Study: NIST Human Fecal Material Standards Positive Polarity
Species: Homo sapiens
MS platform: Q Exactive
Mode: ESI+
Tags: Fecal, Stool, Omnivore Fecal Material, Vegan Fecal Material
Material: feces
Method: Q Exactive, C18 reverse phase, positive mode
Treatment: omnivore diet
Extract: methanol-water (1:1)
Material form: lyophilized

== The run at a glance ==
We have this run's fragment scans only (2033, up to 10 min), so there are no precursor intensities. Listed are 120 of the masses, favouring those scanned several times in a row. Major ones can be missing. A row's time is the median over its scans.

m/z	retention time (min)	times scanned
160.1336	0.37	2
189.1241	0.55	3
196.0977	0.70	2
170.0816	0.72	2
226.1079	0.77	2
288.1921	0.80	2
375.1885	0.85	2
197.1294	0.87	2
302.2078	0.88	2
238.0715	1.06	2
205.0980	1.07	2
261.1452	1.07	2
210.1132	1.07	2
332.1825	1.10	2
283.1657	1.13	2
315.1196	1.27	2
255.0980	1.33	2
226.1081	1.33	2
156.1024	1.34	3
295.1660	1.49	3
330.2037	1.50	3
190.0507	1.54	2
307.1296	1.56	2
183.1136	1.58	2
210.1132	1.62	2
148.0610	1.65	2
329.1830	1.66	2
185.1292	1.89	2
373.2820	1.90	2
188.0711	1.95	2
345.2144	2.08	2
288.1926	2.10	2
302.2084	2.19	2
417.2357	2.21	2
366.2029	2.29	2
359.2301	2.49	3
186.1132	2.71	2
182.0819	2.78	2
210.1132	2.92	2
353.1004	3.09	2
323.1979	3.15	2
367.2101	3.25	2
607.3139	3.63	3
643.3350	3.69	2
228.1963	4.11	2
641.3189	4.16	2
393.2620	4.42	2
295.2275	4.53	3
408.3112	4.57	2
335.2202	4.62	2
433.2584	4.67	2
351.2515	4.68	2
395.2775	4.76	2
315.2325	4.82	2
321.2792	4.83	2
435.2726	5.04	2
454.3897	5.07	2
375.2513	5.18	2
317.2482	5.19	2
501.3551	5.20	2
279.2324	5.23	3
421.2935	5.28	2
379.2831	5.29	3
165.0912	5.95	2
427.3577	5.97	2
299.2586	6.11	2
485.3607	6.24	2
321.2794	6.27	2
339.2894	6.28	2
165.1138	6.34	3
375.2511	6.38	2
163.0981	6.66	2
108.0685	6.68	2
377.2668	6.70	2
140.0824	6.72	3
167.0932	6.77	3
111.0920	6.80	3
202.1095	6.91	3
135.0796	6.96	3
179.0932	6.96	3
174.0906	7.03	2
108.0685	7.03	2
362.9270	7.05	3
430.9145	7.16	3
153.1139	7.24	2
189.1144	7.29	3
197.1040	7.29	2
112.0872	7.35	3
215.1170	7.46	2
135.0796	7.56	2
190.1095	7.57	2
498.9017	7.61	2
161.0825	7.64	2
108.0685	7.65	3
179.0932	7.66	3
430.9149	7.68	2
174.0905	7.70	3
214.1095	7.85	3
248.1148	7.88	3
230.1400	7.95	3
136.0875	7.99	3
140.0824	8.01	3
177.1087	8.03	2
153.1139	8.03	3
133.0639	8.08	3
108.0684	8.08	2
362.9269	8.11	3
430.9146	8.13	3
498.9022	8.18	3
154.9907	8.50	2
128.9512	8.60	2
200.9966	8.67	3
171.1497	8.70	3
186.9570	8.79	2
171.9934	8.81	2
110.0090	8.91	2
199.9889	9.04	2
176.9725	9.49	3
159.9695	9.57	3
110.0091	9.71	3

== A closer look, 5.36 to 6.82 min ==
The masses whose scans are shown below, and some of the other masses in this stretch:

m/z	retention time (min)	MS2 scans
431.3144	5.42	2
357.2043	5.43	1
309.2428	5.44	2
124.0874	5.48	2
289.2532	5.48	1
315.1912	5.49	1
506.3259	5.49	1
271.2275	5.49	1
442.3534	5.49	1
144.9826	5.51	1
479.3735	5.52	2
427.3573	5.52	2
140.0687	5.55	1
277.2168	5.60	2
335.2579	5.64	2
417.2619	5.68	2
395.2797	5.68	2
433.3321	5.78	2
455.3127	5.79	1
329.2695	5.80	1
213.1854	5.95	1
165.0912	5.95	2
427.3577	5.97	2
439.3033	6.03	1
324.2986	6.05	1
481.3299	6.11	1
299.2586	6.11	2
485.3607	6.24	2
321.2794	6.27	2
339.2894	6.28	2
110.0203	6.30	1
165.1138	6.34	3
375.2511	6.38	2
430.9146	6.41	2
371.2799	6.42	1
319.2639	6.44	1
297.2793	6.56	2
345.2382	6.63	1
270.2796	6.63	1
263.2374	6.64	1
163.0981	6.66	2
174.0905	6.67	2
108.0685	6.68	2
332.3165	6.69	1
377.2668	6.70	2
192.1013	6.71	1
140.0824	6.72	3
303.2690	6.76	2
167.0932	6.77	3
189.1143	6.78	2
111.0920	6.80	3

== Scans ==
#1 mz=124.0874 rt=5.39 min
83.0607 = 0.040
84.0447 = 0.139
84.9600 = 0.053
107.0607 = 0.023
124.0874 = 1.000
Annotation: Tentative composition C6H10N3+.

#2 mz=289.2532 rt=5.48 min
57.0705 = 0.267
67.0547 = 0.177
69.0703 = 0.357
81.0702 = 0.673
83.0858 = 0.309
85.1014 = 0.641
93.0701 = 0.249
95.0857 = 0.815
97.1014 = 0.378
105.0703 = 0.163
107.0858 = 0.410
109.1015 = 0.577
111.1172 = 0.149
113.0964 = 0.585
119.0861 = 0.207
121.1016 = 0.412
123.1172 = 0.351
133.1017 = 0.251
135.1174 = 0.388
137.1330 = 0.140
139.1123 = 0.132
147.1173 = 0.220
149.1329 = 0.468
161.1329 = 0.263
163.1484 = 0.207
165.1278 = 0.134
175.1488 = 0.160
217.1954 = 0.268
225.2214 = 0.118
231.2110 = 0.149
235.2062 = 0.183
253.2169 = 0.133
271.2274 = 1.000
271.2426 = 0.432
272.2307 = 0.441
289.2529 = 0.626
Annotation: Composition C20H33O+; not identified further.
Peak formulas, by exact mass:
289.2529 C20H33O+ (precursor)
271.2426 C20H31+ loss of H2O
235.2062 C16H27O+ loss of C4H6
231.2110 C17H27+ loss of C3H6O
225.2214 C15H29O+ loss of C5H4
217.1954 C16H25+ loss of C4H8O
175.1488 C13H19+
165.1278 C11H17O+
163.1484 C12H19+
161.1329 C12H17+
149.1329 C11H17+
147.1173 C11H15+
139.1123 C9H15O+
137.1330 C10H17+
135.1174 C10H15+
133.1017 C10H13+
123.1172 C9H15+
121.1016 C9H13+
119.0861 C9H11+
113.0964 C7H13O+
111.1172 C8H15+
109.1015 C8H13+
107.0858 C8H11+
105.0703 C8H9+
97.1014 C7H13+
95.0857 C7H11+
93.0701 C7H9+
85.1014 C6H13+
83.0858 C6H11+
81.0702 C6H9+
69.0703 C5H9+
67.0547 C5H7+
57.0705 C4H9+

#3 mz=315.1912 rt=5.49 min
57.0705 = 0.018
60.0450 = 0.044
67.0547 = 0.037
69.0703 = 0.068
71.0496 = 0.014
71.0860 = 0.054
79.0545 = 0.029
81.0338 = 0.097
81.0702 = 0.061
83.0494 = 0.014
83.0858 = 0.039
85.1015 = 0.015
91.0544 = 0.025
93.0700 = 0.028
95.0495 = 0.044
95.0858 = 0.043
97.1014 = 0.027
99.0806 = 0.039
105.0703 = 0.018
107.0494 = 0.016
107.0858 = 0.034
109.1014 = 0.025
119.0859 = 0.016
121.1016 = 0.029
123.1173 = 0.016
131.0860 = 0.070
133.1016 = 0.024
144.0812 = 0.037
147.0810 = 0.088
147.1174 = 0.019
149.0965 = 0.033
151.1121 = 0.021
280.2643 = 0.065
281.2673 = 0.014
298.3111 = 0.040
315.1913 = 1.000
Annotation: Fragments with one fitting formula: 151.1121 C10H15O+, 149.0965 C10H13O+, 147.1174 C11H15+, 144.0812 C10H10N+, 133.1016 C10H13+, 131.0860 C10H11+, 123.1173 C9H15+, 121.1016 C9H13+, 119.0859 C9H11+, 109.1014 C8H13+, 107.0858 C8H11+, 107.0494 C7H7O+, 105.0703 C8H9+, 99.0806 C6H11O+, 97.1014 C7H13+, 95.0858 C7H11+, 95.0495 C6H7O+, 93.0700 C7H9+, 91.0544 C7H7+, 85.1015 C6H13+, 83.0858 C6H11+, 83.0494 C5H7O+, 81.0702 C6H9+, 81.0338 C5H5O+, 79.0545 C6H7+, 71.0860 C5H11+, 71.0496 C4H7O+, 69.0703 C5H9+, 67.0547 C5H7+, 60.0450 C2H6NO+, 57.0705 C4H9+. Formula candidates: C15H27N2O5+ 0.11. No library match.

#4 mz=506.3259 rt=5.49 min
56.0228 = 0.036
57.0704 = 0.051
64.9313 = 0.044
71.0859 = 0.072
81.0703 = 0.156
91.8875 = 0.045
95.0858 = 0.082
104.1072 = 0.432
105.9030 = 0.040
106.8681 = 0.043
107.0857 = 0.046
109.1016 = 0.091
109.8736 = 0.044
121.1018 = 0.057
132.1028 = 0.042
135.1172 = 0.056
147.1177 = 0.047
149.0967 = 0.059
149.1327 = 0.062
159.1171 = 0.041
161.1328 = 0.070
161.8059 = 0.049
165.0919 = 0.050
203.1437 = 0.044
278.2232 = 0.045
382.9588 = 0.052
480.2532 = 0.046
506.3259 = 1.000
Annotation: Tentative composition C30H45NNaO4+. This ion alone may not settle the call.
Peak formulas, by exact mass:
506.3259 C30H45NNaO4+ (precursor)
203.1437 C14H19O+
165.0919 C10H13O2+
161.1328 C12H17+
159.1171 C12H15+
149.1327 C11H17+
149.0967 C10H13O+
147.1177 C11H15+
135.1172 C10H15+
132.1028 C6H14NO2+
121.1018 C9H13+
109.1016 C8H13+
107.0857 C8H11+
104.1072 C5H14NO+
95.0858 C7H11+
81.0703 C6H9+
71.0859 C5H11+
57.0704 C4H9+

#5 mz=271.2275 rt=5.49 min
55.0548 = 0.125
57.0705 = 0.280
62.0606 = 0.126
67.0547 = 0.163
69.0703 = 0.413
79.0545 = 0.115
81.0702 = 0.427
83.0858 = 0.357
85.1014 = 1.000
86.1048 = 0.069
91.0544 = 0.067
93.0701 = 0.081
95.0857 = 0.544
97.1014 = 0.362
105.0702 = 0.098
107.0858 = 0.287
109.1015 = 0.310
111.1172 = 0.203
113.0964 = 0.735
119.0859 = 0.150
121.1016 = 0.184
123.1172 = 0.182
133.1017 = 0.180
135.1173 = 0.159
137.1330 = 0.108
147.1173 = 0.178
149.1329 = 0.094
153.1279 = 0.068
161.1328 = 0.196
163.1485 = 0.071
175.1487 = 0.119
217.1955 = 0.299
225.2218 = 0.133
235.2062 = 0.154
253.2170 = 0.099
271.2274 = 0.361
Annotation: Likely formula C16H30O3 ([M+H]+, ion C16H31O3+).
Peak formulas, by exact mass:
271.2274 C16H31O3+ (precursor)
253.2170 C16H29O2+ loss of H2O
235.2062 C16H27O+ loss of 2 H2O
225.2218 C15H29O+ loss of CH2O2
217.1955 C16H25+ loss of 3 H2O
175.1487 C13H19+
153.1279 C10H17O+
149.1329 C11H17+
147.1173 C11H15+
137.1330 C10H17+
135.1173 C10H15+
133.1017 C10H13+
123.1172 C9H15+
121.1016 C9H13+
119.0859 C9H11+
113.0964 C7H13O+
111.1172 C8H15+
109.1015 C8H13+
107.0858 C8H11+
105.0702 C8H9+
97.1014 C7H13+
95.0857 C7H11+
93.0701 C7H9+
91.0544 C7H7+
85.1014 C6H13+
83.0858 C6H11+
81.0702 C6H9+
79.0545 C6H7+
69.0703 C5H9+
67.0547 C5H7+
57.0705 C4H9+
55.0548 C4H7+

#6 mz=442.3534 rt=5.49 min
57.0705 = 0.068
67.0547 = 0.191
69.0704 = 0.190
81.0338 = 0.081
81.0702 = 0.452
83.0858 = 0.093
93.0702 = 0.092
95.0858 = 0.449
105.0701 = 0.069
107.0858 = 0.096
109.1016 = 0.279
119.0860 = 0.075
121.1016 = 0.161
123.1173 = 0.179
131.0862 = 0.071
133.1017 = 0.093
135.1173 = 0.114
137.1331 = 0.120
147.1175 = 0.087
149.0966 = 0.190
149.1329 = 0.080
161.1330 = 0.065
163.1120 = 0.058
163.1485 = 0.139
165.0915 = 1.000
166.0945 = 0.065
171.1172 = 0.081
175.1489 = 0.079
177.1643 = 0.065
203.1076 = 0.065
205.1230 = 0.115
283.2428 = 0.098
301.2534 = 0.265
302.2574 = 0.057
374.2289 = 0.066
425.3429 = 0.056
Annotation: Formula candidates: C25H48NO5+ 0.88. Under C25H48NO5+: assigned product ions: 205.1230 C13H17O2+, 203.1076 C13H15O2+, 177.1643 C13H21+, 175.1489 C13H19+, 171.1172 C13H15+, 165.0915 C10H13O2+, 163.1485 C12H19+, 163.1120 C11H15O+, 161.1330 C12H17+, 149.1329 C11H17+, 149.0966 C10H13O+, 147.1175 C11H15+, 137.1331 C10H17+, 135.1173 C10H15+, 133.1017 C10H13+, 131.0862 C10H11+, 123.1173 C9H15+, 121.1016 C9H13+, 119.0860 C9H11+, 109.1016 C8H13+, 107.0858 C8H11+, 105.0701 C8H9+, 95.0858 C7H11+, 93.0702 C7H9+, 83.0858 C6H11+, 81.0702 C6H9+, 81.0338 C5H5O+, 69.0704 C5H9+, 67.0547 C5H7+, 57.0705 C4H9+. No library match. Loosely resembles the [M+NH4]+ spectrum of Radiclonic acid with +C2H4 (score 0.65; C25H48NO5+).

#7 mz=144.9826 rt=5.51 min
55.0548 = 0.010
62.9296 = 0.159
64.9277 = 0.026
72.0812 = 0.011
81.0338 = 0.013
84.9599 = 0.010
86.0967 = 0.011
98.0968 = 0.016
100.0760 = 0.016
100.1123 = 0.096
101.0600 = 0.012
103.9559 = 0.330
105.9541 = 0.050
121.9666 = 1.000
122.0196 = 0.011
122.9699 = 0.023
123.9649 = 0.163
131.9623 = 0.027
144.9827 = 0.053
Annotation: Likely inorganic or metal-containing ion.

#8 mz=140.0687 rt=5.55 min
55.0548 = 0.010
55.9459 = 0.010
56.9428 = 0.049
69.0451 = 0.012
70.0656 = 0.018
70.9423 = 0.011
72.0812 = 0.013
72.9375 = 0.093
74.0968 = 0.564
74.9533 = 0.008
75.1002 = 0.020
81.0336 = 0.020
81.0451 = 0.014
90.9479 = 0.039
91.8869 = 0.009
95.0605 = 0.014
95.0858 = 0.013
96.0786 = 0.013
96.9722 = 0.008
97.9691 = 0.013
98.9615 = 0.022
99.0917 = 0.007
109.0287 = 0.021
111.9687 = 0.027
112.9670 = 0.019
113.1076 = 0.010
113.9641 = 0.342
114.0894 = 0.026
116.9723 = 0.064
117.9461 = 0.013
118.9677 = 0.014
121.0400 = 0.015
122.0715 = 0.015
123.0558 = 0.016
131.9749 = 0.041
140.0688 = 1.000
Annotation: Likely inorganic or metal-containing ion. A better scan would help confirm this.

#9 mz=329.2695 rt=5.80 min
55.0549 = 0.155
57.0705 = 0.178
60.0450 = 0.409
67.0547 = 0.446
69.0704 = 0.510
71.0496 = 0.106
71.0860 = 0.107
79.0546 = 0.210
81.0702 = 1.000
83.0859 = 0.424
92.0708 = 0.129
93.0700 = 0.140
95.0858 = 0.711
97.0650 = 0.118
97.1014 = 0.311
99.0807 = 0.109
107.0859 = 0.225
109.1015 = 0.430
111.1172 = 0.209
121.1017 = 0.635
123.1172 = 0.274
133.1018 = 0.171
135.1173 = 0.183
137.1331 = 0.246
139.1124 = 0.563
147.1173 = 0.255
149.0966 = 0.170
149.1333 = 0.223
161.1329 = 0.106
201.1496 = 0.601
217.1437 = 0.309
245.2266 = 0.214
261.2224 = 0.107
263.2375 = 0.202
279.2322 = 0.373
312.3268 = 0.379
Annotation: Likely formula C19H36O4 ([M+H]+, ion C19H37O4+).
Peak formulas, by exact mass:
279.2322 C18H31O2+
263.2375 C18H31O+
261.2224 C18H29O+
245.2266 C18H29+
217.1437 C11H21O4+
201.1496 C11H21O3+
161.1329 C12H17+
149.1333 C11H17+
149.0966 C10H13O+
147.1173 C11H15+
139.1124 C9H15O+
137.1331 C10H17+
135.1173 C10H15+
133.1018 C10H13+
123.1172 C9H15+
121.1017 C9H13+
111.1172 C8H15+
109.1015 C8H13+
107.0859 C8H11+
99.0807 C6H11O+
97.1014 C7H13+
97.0650 C6H9O+
95.0858 C7H11+
93.0700 C7H9+
83.0859 C6H11+
81.0702 C6H9+
79.0546 C6H7+
71.0860 C5H11+
71.0496 C4H7O+
69.0704 C5H9+
67.0547 C5H7+
57.0705 C4H9+
55.0549 C4H7+

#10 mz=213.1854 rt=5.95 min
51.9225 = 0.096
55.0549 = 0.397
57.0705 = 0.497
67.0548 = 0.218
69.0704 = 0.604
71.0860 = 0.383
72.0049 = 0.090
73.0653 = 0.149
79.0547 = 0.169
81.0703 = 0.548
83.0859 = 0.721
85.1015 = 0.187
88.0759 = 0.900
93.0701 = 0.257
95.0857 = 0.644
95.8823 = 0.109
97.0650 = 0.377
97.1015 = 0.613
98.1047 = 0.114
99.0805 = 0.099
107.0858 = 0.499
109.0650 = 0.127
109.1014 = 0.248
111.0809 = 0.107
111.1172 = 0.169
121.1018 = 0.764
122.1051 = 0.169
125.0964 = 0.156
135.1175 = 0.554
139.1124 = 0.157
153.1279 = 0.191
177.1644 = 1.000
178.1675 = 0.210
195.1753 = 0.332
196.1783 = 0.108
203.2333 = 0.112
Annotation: Likely formula C13H24O2 ([M+H]+, ion C13H25O2+).
Peak formulas, by exact mass:
195.1753 C13H23O+ loss of H2O
177.1644 C13H21+ loss of 2 H2O
153.1279 C10H17O+ loss of C3H8O
139.1124 C9H15O+ loss of C4H10O
135.1175 C10H15+
125.0964 C8H13O+ loss of C5H12O
111.1172 C8H15+
111.0809 C7H11O+
109.1014 C8H13+
109.0650 C7H9O+
107.0858 C8H11+
99.0805 C6H11O+
97.1015 C7H13+
97.0650 C6H9O+
95.0857 C7H11+
93.0701 C7H9+
85.1015 C6H13+
83.0859 C6H11+
81.0703 C6H9+
79.0547 C6H7+
73.0653 C4H9O+
71.0860 C5H11+
69.0704 C5H9+
67.0548 C5H7+
57.0705 C4H9+
55.0549 C4H7+

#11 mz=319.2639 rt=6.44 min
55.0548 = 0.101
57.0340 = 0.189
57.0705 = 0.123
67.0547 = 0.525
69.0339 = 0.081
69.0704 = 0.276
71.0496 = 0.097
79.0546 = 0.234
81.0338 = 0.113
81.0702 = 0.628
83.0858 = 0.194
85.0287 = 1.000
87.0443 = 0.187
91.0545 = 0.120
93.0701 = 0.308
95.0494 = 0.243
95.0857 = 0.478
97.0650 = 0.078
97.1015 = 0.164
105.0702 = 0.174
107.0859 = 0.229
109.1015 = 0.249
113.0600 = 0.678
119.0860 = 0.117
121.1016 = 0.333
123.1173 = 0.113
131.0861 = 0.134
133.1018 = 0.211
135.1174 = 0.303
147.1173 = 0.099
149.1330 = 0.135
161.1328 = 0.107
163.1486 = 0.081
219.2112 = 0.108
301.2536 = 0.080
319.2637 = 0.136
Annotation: [M+H]+ of C21H34O2; a weak lead is 1-Hydroxy-2,5,12,15-heneicosatetraen-4-one, CCCCCC=CCC=CCCCCCC=CC(=O)C=CCO or something close to it.
Peak formulas, by exact mass:
319.2637 C21H35O2+ (precursor)
301.2536 C21H33O+ loss of H2O
219.2112 C16H27+
163.1486 C12H19+
161.1328 C12H17+
149.1330 C11H17+
147.1173 C11H15+
135.1174 C10H15+
133.1018 C10H13+
131.0861 C10H11+
123.1173 C9H15+
121.1016 C9H13+
119.0860 C9H11+
113.0600 C6H9O2+
109.1015 C8H13+
107.0859 C8H11+
105.0702 C8H9+
97.1015 C7H13+
97.0650 C6H9O+
95.0857 C7H11+
95.0494 C6H7O+
93.0701 C7H9+
91.0545 C7H7+
87.0443 C4H7O2+
85.0287 C4H5O2+
83.0858 C6H11+
81.0702 C6H9+
81.0338 C5H5O+
79.0546 C6H7+
71.0496 C4H7O+
69.0704 C5H9+
69.0339 C4H5O+
67.0547 C5H7+
57.0705 C4H9+
57.0340 C3H5O+
55.0548 C4H7+

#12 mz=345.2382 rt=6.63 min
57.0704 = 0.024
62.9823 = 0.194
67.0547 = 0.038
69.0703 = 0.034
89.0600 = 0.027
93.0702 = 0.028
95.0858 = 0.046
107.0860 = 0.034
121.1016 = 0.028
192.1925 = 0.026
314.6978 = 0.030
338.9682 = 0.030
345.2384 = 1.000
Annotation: Fragments with one fitting formula: 121.1016 C9H13+, 107.0860 C8H11+, 95.0858 C7H11+, 93.0702 C7H9+, 89.0600 C4H9O2+, 69.0703 C5H9+, 67.0547 C5H7+, 57.0704 C4H9+. No confident formula. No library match.

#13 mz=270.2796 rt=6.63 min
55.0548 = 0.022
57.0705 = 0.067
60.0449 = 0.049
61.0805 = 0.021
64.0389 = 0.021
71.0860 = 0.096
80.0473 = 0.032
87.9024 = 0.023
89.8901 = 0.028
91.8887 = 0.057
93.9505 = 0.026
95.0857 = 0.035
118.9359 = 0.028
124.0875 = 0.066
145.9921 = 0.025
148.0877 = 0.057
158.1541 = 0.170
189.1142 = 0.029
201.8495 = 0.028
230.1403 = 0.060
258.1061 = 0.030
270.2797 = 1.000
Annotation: Tentative composition C17H36NO+.

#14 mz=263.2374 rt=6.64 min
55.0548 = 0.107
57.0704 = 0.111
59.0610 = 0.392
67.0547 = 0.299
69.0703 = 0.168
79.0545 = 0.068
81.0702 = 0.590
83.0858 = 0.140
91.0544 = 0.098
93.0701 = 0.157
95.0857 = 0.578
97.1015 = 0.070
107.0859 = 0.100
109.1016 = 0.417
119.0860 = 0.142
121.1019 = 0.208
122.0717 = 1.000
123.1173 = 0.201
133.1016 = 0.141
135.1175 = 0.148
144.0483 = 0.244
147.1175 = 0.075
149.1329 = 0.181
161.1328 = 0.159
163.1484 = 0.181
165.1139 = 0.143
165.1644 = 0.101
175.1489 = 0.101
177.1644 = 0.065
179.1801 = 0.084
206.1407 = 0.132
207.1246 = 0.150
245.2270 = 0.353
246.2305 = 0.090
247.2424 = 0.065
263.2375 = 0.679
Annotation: Composition C18H31O+; not identified further.
Peak formulas, by exact mass:
263.2375 C18H31O+ (precursor)
245.2270 C18H29+ loss of H2O
179.1801 C13H23+ loss of C5H8O
177.1644 C13H21+ loss of C5H10O
175.1489 C13H19+ loss of C5H12O
165.1644 C12H21+ loss of C6H10O
163.1484 C12H19+
161.1328 C12H17+
149.1329 C11H17+
147.1175 C11H15+
135.1175 C10H15+
133.1016 C10H13+
123.1173 C9H15+
121.1019 C9H13+
119.0860 C9H11+
109.1016 C8H13+
107.0859 C8H11+
97.1015 C7H13+
95.0857 C7H11+
93.0701 C7H9+
91.0544 C7H7+
83.0858 C6H11+
81.0702 C6H9+
79.0545 C6H7+
69.0703 C5H9+
67.0547 C5H7+
57.0704 C4H9+
55.0548 C4H7+

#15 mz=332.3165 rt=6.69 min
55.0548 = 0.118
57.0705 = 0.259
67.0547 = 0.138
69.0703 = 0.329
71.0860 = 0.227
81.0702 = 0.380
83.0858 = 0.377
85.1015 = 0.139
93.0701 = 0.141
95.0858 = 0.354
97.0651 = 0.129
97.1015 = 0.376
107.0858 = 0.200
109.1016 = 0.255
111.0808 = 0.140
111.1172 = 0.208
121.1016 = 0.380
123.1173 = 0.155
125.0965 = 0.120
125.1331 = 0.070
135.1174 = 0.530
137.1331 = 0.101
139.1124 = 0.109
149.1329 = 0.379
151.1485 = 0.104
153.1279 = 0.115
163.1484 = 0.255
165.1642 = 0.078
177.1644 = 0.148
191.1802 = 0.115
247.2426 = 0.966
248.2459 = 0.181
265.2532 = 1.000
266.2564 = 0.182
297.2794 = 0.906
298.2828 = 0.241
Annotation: Likely formula C19H38O3 ([M+NH4]+, ion C19H42NO3+). Class: Fatty Acyls.
Chance of each structure for C19H38O3 [M+NH4]+:
Methyl 12-hydroxyoctadecanoate, CCCCCCC(O)CCCCCCCCCCC(=O)OC: 14%
methyl 10-hydroxyoctadecanoate, CCCCCCCCC(O)CCCCCCCCC(=O)OC: 10%
methyl (9R)-9-hydroxyoctadecanoate, CCCCCCCCCC(O)CCCCCCCC(=O)OC: 8%
methyl 11-hydroxyoctadecanoate, CCCCCCCC(O)CCCCCCCCCC(=O)OC: 7%
methyl 13-hydroxyoctadecanoate, CCCCCC(O)CCCCCCCCCCCC(=O)OC: 3%
other: 58%
Peak formulas, by exact mass:
297.2794 C19H37O2+ loss of H2O + NH3
265.2532 C18H33O+
247.2426 C18H31+
177.1644 C13H21+
165.1642 C12H21+
163.1484 C12H19+
153.1279 C10H17O+
151.1485 C11H19+
149.1329 C11H17+
139.1124 C9H15O+
137.1331 C10H17+
135.1174 C10H15+
125.1331 C9H17+
125.0965 C8H13O+
123.1173 C9H15+
121.1016 C9H13+
111.1172 C8H15+
111.0808 C7H11O+
109.1016 C8H13+
107.0858 C8H11+
97.1015 C7H13+
97.0651 C6H9O+
95.0858 C7H11+
93.0701 C7H9+
85.1015 C6H13+
83.0858 C6H11+
81.0702 C6H9+
71.0860 C5H11+
69.0703 C5H9+
67.0547 C5H7+
57.0705 C4H9+
55.0548 C4H7+

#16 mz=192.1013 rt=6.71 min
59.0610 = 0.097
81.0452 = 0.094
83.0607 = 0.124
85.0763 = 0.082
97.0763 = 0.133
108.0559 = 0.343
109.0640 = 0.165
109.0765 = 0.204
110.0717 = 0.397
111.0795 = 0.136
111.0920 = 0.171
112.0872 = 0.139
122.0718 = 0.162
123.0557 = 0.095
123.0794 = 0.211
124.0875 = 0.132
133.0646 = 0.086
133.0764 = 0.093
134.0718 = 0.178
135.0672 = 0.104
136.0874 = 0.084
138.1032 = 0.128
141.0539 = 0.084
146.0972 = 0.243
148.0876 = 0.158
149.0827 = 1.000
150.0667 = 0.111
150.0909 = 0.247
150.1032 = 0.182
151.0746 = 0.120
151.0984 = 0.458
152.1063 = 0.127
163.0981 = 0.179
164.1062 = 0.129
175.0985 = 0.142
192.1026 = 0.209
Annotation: Neutral losses: CO to 164.1062, C2H2O to 150.0909. Fragments with one fitting formula: 163.0981 C8H11N4+, 151.0984 C7H11N4+, 150.1032 C8H12N3+, 149.0827 C7H9N4+, 148.0876 C8H10N3+, 146.0972 C10H12N+, 138.1032 C7H12N3+, 136.0874 C7H10N3+, 135.0672 C6H7N4+, 134.0718 C7H8N3+, 133.0764 C8H9N2+, 124.0875 C6H10N3+, 123.0557 C6H7N2O+, 122.0718 C6H8N3+, 112.0872 C5H10N3+, 111.0920 C6H11N2+, 97.0763 C5H9N2+, 85.0763 C4H9N2+, 83.0607 C4H7N2+, 59.0610 C2H7N2+. No confident formula. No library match.

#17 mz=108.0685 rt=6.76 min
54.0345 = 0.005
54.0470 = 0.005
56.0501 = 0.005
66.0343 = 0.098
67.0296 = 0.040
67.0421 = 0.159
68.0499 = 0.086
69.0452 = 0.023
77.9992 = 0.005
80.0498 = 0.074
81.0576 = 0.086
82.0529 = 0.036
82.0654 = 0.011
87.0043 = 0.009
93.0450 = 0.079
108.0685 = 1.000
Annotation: Neutral losses: HCN to 81.0576. Fragments with one fitting formula: 93.0450 C5H5N2+, 80.0498 C5H6N+, 69.0452 C3H5N2+, 68.0499 C4H6N+, 67.0296 C3H3N2+, 66.0343 C4H4N+. No confident formula. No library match.

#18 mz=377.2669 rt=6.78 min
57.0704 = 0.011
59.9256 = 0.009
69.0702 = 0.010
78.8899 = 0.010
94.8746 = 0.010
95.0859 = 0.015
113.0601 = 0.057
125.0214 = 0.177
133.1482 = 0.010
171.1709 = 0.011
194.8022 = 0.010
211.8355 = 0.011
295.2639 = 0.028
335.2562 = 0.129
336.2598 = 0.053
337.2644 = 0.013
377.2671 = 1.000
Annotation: Likely formula C21H38O4 ([M+Na]+, ion C21H38NaO4+). A better scan would help confirm this.
Chance of each structure for C21H38O4 [M+Na]+:
Persenone B, CCCCCCCCCCCCCC=CC(=O)CC(O)COC(C)=O: 39%
other: 61%
Peak formulas, by exact mass:
377.2671 C21H38NaO4+ (precursor)
335.2562 C19H36NaO3+ loss of C2H2O
295.2639 C19H35O2+ loss of C2H3NaO2
125.0214 C4H6NaO3+
113.0601 C6H9O2+
95.0859 C7H11+
69.0702 C5H9+
57.0704 C4H9+

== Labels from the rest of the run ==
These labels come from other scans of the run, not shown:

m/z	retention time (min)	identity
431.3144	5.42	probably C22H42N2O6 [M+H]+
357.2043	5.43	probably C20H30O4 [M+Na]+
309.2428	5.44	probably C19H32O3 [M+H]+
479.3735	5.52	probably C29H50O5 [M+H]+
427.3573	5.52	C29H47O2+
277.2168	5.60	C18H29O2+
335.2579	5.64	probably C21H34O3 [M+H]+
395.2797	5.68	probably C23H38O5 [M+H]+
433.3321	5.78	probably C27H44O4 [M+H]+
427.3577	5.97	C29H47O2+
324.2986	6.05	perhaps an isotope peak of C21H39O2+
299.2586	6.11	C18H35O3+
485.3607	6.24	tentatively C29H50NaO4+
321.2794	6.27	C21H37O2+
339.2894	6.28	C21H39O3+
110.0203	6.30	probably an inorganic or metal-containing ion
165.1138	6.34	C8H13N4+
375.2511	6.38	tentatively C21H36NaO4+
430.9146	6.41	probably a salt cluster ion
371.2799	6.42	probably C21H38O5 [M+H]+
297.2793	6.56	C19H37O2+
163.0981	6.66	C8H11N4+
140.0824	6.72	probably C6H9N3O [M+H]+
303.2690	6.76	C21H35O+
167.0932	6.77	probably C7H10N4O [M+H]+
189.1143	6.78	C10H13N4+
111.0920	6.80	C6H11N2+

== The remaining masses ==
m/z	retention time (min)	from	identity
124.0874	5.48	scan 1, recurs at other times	tentatively C6H10N3+ (perhaps background, or a peak's tail)
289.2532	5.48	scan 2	C20H33O+
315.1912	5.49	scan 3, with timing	probably [M+2Na-H]+ of the molecule that gives 271.2275 (C16H30O3)
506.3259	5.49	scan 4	tentatively C30H45NNaO4+
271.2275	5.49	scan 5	probably C16H30O3 [M+H]+
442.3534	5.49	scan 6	unassigned
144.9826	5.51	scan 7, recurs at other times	probably an inorganic or metal-containing ion (perhaps background, or a peak's tail)
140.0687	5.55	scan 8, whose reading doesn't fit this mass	unassigned
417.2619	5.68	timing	probably [M+Na]+ of the molecule that gives 395.2797 (C23H38O5)
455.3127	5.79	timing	probably [M+Na]+ of the molecule that gives 433.3321 (C27H44O4)
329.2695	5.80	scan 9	probably C19H36O4 [M+H]+
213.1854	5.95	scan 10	probably C13H24O2 [M+H]+
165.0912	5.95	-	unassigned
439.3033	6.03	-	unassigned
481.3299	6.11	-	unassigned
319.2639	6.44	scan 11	tentatively 1-Hydroxy-2,5,12,15-heneicosatetraen-4-one or an isomer, C21H34O2 [M+H]+
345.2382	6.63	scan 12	unassigned
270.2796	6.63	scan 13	tentatively C17H36NO+
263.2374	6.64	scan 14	C18H31O+
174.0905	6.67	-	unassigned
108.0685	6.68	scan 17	unassigned
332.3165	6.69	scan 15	probably C19H38O3 [M+NH4]+
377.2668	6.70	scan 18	probably C21H38O4 [M+Na]+
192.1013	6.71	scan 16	unassigned

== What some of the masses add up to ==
- At 5.49 min, 2 masses probably come from one molecule, C16H30O3: 271.2275 [M+H]+ and 315.1912 [M+2Na-H]+.
- At 5.68 min, 2 masses probably come from one molecule, C23H38O5: 395.2797 [M+H]+ and 417.2619 [M+Na]+.
- At 5.78 min, 2 masses probably come from one molecule, C27H44O4: 433.3321 [M+H]+ and 455.3127 [M+Na]+.